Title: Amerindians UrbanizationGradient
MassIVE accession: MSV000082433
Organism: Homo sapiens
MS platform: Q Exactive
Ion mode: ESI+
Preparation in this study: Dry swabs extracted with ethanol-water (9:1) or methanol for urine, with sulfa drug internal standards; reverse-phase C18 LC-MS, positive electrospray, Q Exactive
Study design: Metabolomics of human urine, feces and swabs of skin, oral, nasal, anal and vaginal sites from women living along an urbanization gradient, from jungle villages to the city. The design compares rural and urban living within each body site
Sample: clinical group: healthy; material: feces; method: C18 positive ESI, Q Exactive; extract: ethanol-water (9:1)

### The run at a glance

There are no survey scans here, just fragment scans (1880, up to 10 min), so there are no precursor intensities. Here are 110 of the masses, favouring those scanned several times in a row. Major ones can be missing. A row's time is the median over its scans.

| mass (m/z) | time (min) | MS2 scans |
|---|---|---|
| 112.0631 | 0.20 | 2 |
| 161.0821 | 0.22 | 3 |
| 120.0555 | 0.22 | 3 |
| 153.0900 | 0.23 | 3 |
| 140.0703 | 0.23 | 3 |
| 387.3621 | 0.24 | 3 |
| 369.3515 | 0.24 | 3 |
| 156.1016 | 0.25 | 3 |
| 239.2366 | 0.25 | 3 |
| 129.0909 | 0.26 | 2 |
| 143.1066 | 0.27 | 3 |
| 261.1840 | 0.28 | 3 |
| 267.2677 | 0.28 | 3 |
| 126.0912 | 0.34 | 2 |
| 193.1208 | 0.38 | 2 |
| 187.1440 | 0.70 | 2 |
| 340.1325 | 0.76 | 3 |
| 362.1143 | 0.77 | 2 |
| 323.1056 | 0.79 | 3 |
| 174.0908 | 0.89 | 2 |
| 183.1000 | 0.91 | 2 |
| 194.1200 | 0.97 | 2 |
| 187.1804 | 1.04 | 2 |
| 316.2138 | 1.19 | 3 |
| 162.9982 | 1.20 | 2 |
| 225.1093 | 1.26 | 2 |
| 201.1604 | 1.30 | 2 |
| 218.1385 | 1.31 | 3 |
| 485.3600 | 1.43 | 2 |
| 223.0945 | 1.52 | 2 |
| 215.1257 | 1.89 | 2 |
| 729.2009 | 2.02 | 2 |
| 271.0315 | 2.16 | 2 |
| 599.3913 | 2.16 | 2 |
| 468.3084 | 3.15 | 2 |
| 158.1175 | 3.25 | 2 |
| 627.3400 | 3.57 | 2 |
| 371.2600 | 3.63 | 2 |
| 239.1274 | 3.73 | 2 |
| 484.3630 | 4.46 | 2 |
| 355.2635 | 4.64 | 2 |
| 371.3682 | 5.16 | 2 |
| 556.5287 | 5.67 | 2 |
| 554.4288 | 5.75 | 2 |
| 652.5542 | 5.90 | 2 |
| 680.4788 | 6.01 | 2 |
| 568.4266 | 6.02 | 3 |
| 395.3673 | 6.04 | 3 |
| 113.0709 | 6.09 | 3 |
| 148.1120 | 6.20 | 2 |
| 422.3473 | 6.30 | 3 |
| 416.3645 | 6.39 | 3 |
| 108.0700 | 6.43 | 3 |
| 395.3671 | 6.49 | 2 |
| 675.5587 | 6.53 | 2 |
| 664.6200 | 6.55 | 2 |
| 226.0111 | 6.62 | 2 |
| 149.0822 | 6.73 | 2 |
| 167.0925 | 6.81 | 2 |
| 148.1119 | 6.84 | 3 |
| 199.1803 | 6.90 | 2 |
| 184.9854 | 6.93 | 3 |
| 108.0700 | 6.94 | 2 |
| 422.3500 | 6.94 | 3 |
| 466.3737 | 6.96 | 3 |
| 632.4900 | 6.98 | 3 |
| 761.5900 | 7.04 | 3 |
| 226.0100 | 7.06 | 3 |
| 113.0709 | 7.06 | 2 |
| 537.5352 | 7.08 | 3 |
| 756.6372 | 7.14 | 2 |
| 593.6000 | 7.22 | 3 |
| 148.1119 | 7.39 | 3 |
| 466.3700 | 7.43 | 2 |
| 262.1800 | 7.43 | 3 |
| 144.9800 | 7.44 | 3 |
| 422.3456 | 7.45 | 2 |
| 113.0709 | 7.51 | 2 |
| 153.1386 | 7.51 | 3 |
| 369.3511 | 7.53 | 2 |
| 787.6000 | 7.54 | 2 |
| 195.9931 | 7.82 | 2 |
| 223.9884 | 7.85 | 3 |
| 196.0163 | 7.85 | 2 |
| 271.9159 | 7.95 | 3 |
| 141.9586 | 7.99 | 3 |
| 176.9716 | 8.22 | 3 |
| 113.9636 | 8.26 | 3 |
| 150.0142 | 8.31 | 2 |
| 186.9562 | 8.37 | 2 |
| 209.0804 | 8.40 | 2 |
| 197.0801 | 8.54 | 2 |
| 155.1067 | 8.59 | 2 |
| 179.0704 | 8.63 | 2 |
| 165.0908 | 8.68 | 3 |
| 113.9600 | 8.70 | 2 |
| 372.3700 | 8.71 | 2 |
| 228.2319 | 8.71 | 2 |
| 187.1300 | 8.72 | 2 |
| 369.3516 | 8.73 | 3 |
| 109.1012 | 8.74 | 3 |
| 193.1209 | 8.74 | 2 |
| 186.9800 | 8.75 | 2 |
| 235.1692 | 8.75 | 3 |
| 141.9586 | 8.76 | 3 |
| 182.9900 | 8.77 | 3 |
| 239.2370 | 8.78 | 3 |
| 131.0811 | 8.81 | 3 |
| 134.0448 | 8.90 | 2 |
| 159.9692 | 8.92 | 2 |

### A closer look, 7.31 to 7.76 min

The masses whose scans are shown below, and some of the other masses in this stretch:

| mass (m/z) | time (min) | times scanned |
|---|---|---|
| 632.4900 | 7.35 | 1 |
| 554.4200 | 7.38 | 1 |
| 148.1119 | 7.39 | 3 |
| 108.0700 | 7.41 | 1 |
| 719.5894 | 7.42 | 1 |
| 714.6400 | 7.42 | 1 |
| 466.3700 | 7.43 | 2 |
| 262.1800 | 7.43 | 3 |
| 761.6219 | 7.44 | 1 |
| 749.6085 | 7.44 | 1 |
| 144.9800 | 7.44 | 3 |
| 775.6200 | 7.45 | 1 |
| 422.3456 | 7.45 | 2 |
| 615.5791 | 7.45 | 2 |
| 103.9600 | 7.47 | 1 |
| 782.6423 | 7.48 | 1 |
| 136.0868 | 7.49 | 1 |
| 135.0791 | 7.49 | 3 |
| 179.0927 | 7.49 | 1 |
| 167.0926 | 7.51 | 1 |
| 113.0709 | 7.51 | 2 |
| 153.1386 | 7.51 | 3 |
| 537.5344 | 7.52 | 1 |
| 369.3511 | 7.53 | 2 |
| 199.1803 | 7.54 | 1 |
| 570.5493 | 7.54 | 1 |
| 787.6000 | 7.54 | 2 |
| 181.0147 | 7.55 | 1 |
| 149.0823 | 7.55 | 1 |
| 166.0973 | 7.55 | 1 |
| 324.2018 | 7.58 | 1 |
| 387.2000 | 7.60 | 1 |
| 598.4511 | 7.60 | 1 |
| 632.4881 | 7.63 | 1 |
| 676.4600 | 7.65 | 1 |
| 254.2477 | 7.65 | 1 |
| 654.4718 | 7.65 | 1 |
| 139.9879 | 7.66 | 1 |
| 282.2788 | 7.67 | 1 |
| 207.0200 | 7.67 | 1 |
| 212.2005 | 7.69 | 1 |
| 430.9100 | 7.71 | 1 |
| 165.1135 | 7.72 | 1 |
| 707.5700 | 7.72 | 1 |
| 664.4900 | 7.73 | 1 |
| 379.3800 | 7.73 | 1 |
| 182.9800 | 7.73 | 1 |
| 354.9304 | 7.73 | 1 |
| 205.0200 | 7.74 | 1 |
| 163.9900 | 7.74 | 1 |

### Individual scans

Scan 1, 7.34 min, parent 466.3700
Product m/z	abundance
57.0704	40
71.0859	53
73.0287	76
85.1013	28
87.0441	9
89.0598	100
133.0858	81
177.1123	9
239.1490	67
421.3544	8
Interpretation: By mass alone: 89.0598 C4H9O2+, 87.0441 C4H7O2+, 85.1013 C6H13+, 73.0287 C3H5O2+, 71.0859 C5H11+, 57.0704 C4H9+. Possible markers: 89.0598 (polyethylene glycol unit). No formula scored well. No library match.

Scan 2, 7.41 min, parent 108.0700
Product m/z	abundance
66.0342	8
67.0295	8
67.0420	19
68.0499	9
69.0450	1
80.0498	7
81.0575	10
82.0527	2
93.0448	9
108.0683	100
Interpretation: By mass alone: 93.0448 C5H5N2+, 80.0498 C5H6N+, 68.0499 C4H6N+, 67.0295 C3H3N2+, 66.0342 C4H4N+. No formula scored well. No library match.

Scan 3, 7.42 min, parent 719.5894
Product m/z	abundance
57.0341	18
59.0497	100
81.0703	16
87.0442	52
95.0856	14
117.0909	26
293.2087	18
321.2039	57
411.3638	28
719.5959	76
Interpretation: By mass alone: 95.0856 C7H11+, 87.0442 C4H7O2+, 81.0703 C6H9+, 59.0497 C3H7O+, 57.0341 C3H5O+. No formula scored well. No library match.

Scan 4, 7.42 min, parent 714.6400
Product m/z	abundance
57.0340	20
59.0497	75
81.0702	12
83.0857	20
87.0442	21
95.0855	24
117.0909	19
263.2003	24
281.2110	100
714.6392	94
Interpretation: Ranked ion formulas (unconfirmed): C46H84NO4+, score 0.81. Assuming C46H84NO4+: assigned ions: 281.2110 C17H29O3+, 263.2003 C17H27O2+, 117.0909 C6H13O2+, 95.0855 C7H11+, 87.0442 C4H7O2+, 83.0857 C6H11+, 81.0702 C6H9+, 59.0497 C3H7O+, 57.0340 C3H5O+. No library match.

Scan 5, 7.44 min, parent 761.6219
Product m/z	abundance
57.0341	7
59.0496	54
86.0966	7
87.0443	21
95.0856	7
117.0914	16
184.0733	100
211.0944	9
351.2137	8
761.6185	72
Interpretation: By mass alone: 117.0914 C6H13O2+, 95.0856 C7H11+, 87.0443 C4H7O2+, 86.0966 C5H12N+, 59.0496 C3H7O+, 57.0341 C3H5O+. No formula scored well. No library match.

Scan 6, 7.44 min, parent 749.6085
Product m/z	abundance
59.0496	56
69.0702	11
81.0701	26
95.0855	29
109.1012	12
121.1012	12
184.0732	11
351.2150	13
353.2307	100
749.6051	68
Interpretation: Tentative composition C49H81O5+.
Peak formulas, by exact mass:
  749.6051 C49H81O5+ (precursor)
  353.2307 C20H33O5+
  351.2150 C20H31O5+
  121.1012 C9H13+
  109.1012 C8H13+
  95.0855 C7H11+
  81.0701 C6H9+
  69.0702 C5H9+
  59.0496 C3H7O+

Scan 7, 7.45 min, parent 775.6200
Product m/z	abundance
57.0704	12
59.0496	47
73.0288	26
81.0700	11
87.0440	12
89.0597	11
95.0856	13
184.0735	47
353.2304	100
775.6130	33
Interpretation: By mass alone: 95.0856 C7H11+, 89.0597 C4H9O2+, 87.0440 C4H7O2+, 81.0700 C6H9+, 73.0288 C3H5O2+, 59.0496 C3H7O+, 57.0704 C4H9+. No formula scored well. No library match.

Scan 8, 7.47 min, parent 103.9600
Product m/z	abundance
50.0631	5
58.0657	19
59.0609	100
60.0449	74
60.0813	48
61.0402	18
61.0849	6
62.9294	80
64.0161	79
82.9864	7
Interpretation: No formula scored well. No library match.

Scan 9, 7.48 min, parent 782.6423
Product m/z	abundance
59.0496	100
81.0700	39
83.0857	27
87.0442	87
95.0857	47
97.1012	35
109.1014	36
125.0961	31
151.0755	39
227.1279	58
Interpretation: By mass alone: 109.1014 C8H13+, 97.1012 C7H13+, 95.0857 C7H11+, 87.0442 C4H7O2+, 83.0857 C6H11+, 81.0700 C6H9+, 59.0496 C3H7O+. No formula scored well. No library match.

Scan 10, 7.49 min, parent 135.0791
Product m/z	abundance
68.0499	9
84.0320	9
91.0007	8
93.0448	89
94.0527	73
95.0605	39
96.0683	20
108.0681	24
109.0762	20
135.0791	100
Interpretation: Neutral losses: HCN to 108.0681. By mass alone: 95.0605 C5H7N2+, 93.0448 C5H5N2+, 68.0499 C4H6N+. No formula scored well. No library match.

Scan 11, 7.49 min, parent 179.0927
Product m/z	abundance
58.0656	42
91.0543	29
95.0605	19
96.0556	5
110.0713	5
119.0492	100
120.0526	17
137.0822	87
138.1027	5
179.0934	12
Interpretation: Ion formula C8H11N4O+; adduct and structure open.
Peak formulas, by exact mass:
  179.0934 C8H11N4O+ (precursor)
  137.0822 C6H9N4+ (C2H2O lost)
  110.0713 C5H8N3+ (C3H3NO lost)
  96.0556 C4H6N3+ (C4H5NO lost)
  95.0605 C5H7N2+ (C3H4N2O lost)
  58.0656 C3H8N+

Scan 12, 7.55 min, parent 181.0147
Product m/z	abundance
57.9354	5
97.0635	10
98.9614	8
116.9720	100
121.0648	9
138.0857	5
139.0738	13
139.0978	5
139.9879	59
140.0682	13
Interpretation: Likely inorganic or metal-containing ion.

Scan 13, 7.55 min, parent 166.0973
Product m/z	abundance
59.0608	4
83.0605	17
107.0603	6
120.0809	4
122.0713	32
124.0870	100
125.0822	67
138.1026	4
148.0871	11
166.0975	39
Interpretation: Likely formula C8H11N3O ([M+H]+, ion C8H12N3O+).
Peak formulas, by exact mass:
  166.0975 C8H12N3O+ (precursor)
  148.0871 C8H10N3+ (H2O lost)
  138.1026 C7H12N3+ (CO lost)
  124.0870 C6H10N3+ (C2H2O lost)
  122.0713 C6H8N3+ (C2H4O lost)
  107.0603 C6H7N2+ (C2H5NO lost)
  83.0605 C4H7N2+ (C4H5NO lost)
  59.0608 C2H7N2+
Structure candidates for C8H11N3O [M+H]+, most likely first:
  0.09 N-(2,5-dimethylpyrimidin-4-yl)acetamide, CC(=O)Nc1nc(C)ncc1C (in silico)
  0.04 CC(=O)Nc1cnc(C)nc1C (in silico)
  0.04 CC(=O)Nc1nc(C)cnc1C (in silico)
  0.83 none of these

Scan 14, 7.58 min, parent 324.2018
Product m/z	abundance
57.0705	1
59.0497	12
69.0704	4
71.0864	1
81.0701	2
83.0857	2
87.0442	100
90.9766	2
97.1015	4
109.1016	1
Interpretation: Likely formula C14H26O7 ([M+NH4]+, ion C14H30NO7+).
Peak formulas, by exact mass:
  87.0442 C4H7O2+
  59.0497 C3H7O+

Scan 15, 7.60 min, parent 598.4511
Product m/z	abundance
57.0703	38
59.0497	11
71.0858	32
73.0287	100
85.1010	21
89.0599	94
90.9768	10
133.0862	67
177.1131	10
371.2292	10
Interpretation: Likely formula C30H60O10 ([M+NH4]+, ion C30H64NO10+). A better scan would help confirm this.
Peak formulas, by exact mass:
  371.2292 C16H35O9+
  177.1131 C8H17O4+
  133.0862 C6H13O3+
  89.0599 C4H9O2+
  85.1010 C6H13+
  73.0287 C3H5O2+
  71.0858 C5H11+
  59.0497 C3H7O+
  57.0703 C4H9+
Structure candidates for C30H60O10 [M+NH4]+, most likely first:
  0.13 CCCCCCCCCCCCCOCCOCCOCCOCCOCCOCCOCCOCCOC=O (in silico)
  0.03 CCCCCCCCCCCCCOCCOCCOCCOCCOCCOCCOCCOCCC(=O)O
  0.84 none of these

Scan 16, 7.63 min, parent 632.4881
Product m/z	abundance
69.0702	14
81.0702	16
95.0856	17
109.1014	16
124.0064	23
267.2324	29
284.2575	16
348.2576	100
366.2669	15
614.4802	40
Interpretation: Likely formula C35H69NO6S ([M+H]+, ion C35H70NO6S+). Class: Fatty Acyls.
Peak formulas, by exact mass:
  614.4802 C35H68NO5S+ (H2O lost)
  366.2669 C18H40NO4S+
  348.2576 C18H38NO3S+
  284.2575 C17H34NO2+
  267.2324 C17H31O2+
  124.0064 C2H6NO3S+
  109.1014 C8H13+
  95.0856 C7H11+
  81.0702 C6H9+
  69.0702 C5H9+
Structure candidates for C35H69NO6S [M+H]+, most likely first:
  0.09 CC(C)CCCCCCCCCCCCC(O)C(CS(=O)(=O)O)NC(=O)CC(=O)CCCCCCCCCCCC(C)C (in silico)
  0.03 CCCCCCCC=CCCCCCCC(O)C(=O)NC(CS(=O)(=O)O)C(O)CCCCCCCCCCCCCCC (in silico)
  0.88 none of these

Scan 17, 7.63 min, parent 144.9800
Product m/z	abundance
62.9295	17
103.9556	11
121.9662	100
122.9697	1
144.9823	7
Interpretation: Likely inorganic or metal-containing ion. A better scan would help confirm this.

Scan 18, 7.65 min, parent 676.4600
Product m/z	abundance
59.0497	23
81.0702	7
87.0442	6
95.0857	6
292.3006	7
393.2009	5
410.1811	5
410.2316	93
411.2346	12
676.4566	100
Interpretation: By mass alone: 95.0857 C7H11+, 87.0442 C4H7O2+, 81.0702 C6H9+, 59.0497 C3H7O+. No formula scored well. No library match.

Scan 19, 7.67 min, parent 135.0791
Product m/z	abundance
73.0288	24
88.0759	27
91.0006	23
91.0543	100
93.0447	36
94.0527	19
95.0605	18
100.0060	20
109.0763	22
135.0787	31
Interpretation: By mass alone: 95.0605 C5H7N2+, 93.0447 C5H5N2+, 91.0543 C7H7+. Possible markers: 91.0543 (benzyl or tropylium). No formula scored well. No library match.

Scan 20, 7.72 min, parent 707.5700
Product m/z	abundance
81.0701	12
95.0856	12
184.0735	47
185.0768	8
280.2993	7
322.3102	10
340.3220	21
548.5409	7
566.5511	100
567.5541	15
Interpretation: Ion formula C38H80N2O7P+; adduct and structure open.
Peak formulas, by exact mass:
  566.5511 C36H72NO3+
  548.5409 C36H70NO2+
  340.3220 C21H42NO2+
  322.3102 C21H40NO+
  280.2993 C19H38N+
  184.0735 C5H15NO4P+
  95.0856 C7H11+
  81.0701 C6H9+

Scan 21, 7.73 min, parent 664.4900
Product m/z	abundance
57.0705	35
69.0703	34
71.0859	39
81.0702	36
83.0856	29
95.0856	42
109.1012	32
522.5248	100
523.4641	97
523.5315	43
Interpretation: Probably PE 30:0, C35H70NO8P, as [M+H]+.
Peak formulas, by exact mass:
  522.5248 C34H68NO2+
  109.1012 C8H13+
  95.0856 C7H11+
  83.0856 C6H11+
  81.0702 C6H9+
  71.0859 C5H11+
  69.0703 C5H9+
  57.0705 C4H9+

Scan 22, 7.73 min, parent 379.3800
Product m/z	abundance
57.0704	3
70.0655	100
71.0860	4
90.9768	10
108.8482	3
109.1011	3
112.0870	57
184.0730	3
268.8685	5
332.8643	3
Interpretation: By mass alone: 70.0655 C4H8N+. Possible markers: 70.0655 (proline immonium). Ranked ion formulas (unconfirmed): C23H47N4+, score 0.24. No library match.

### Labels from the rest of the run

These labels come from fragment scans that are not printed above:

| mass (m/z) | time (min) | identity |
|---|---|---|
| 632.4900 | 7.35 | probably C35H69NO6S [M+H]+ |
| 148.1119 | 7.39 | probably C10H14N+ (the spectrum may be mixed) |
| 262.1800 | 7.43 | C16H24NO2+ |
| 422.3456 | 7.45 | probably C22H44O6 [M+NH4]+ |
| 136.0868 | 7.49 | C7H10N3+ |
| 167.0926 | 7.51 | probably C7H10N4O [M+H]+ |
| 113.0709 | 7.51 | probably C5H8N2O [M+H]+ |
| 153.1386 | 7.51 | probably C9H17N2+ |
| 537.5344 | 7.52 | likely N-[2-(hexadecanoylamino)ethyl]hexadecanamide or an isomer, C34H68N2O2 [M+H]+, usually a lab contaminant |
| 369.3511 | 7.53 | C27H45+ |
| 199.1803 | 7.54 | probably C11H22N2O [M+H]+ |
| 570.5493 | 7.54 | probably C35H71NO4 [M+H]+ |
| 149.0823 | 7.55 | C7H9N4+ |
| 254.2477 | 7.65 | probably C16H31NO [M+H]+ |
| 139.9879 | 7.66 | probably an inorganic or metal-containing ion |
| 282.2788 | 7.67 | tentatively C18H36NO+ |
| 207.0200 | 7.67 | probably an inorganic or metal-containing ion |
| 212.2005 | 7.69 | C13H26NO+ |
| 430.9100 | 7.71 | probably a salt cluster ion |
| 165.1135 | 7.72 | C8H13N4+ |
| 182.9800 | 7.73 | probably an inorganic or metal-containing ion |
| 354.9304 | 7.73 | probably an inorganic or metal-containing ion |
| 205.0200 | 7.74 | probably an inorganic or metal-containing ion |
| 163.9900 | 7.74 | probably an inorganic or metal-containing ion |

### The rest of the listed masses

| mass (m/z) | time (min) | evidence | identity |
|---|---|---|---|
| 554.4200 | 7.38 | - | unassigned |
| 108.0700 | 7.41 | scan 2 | unassigned |
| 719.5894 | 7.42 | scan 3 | unassigned |
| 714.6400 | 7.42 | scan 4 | unassigned |
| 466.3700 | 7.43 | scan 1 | unassigned |
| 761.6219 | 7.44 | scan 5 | unassigned |
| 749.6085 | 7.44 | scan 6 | tentatively C49H81O5+ |
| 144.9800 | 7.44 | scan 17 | probably an inorganic or metal-containing ion |
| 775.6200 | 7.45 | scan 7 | unassigned |
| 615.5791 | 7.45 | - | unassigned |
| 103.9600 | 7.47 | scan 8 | unassigned |
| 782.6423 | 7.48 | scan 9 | unassigned |
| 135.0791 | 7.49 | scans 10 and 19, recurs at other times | unassigned (perhaps background, or a peak's tail) |
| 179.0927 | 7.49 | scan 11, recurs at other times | C8H11N4O+ (perhaps background, or a peak's tail) |
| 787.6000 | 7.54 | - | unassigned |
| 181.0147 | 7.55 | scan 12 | probably an inorganic or metal-containing ion |
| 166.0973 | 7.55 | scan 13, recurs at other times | probably C8H11N3O [M+H]+ (perhaps background, or a peak's tail) |
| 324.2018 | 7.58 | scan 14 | probably C14H26O7 [M+NH4]+ |
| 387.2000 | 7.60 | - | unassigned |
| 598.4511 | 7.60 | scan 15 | probably C30H60O10 [M+NH4]+ |
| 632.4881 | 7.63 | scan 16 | probably C35H69NO6S [M+H]+ |
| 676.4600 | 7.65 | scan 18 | unassigned |
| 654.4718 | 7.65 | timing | probably [M+Na]+ of the molecule that gives 632.4881 (C35H69NO6S) |
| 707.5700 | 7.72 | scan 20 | C38H80N2O7P+ |
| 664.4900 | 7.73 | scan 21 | likely PE 30:0, C35H70NO8P [M+H]+ |
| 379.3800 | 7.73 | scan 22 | unassigned |

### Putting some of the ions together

- At 7.63 min, 2 masses probably come from one molecule, C35H69NO6S: 632.4881 [M+H]+ and 654.4718 [M+Na]+.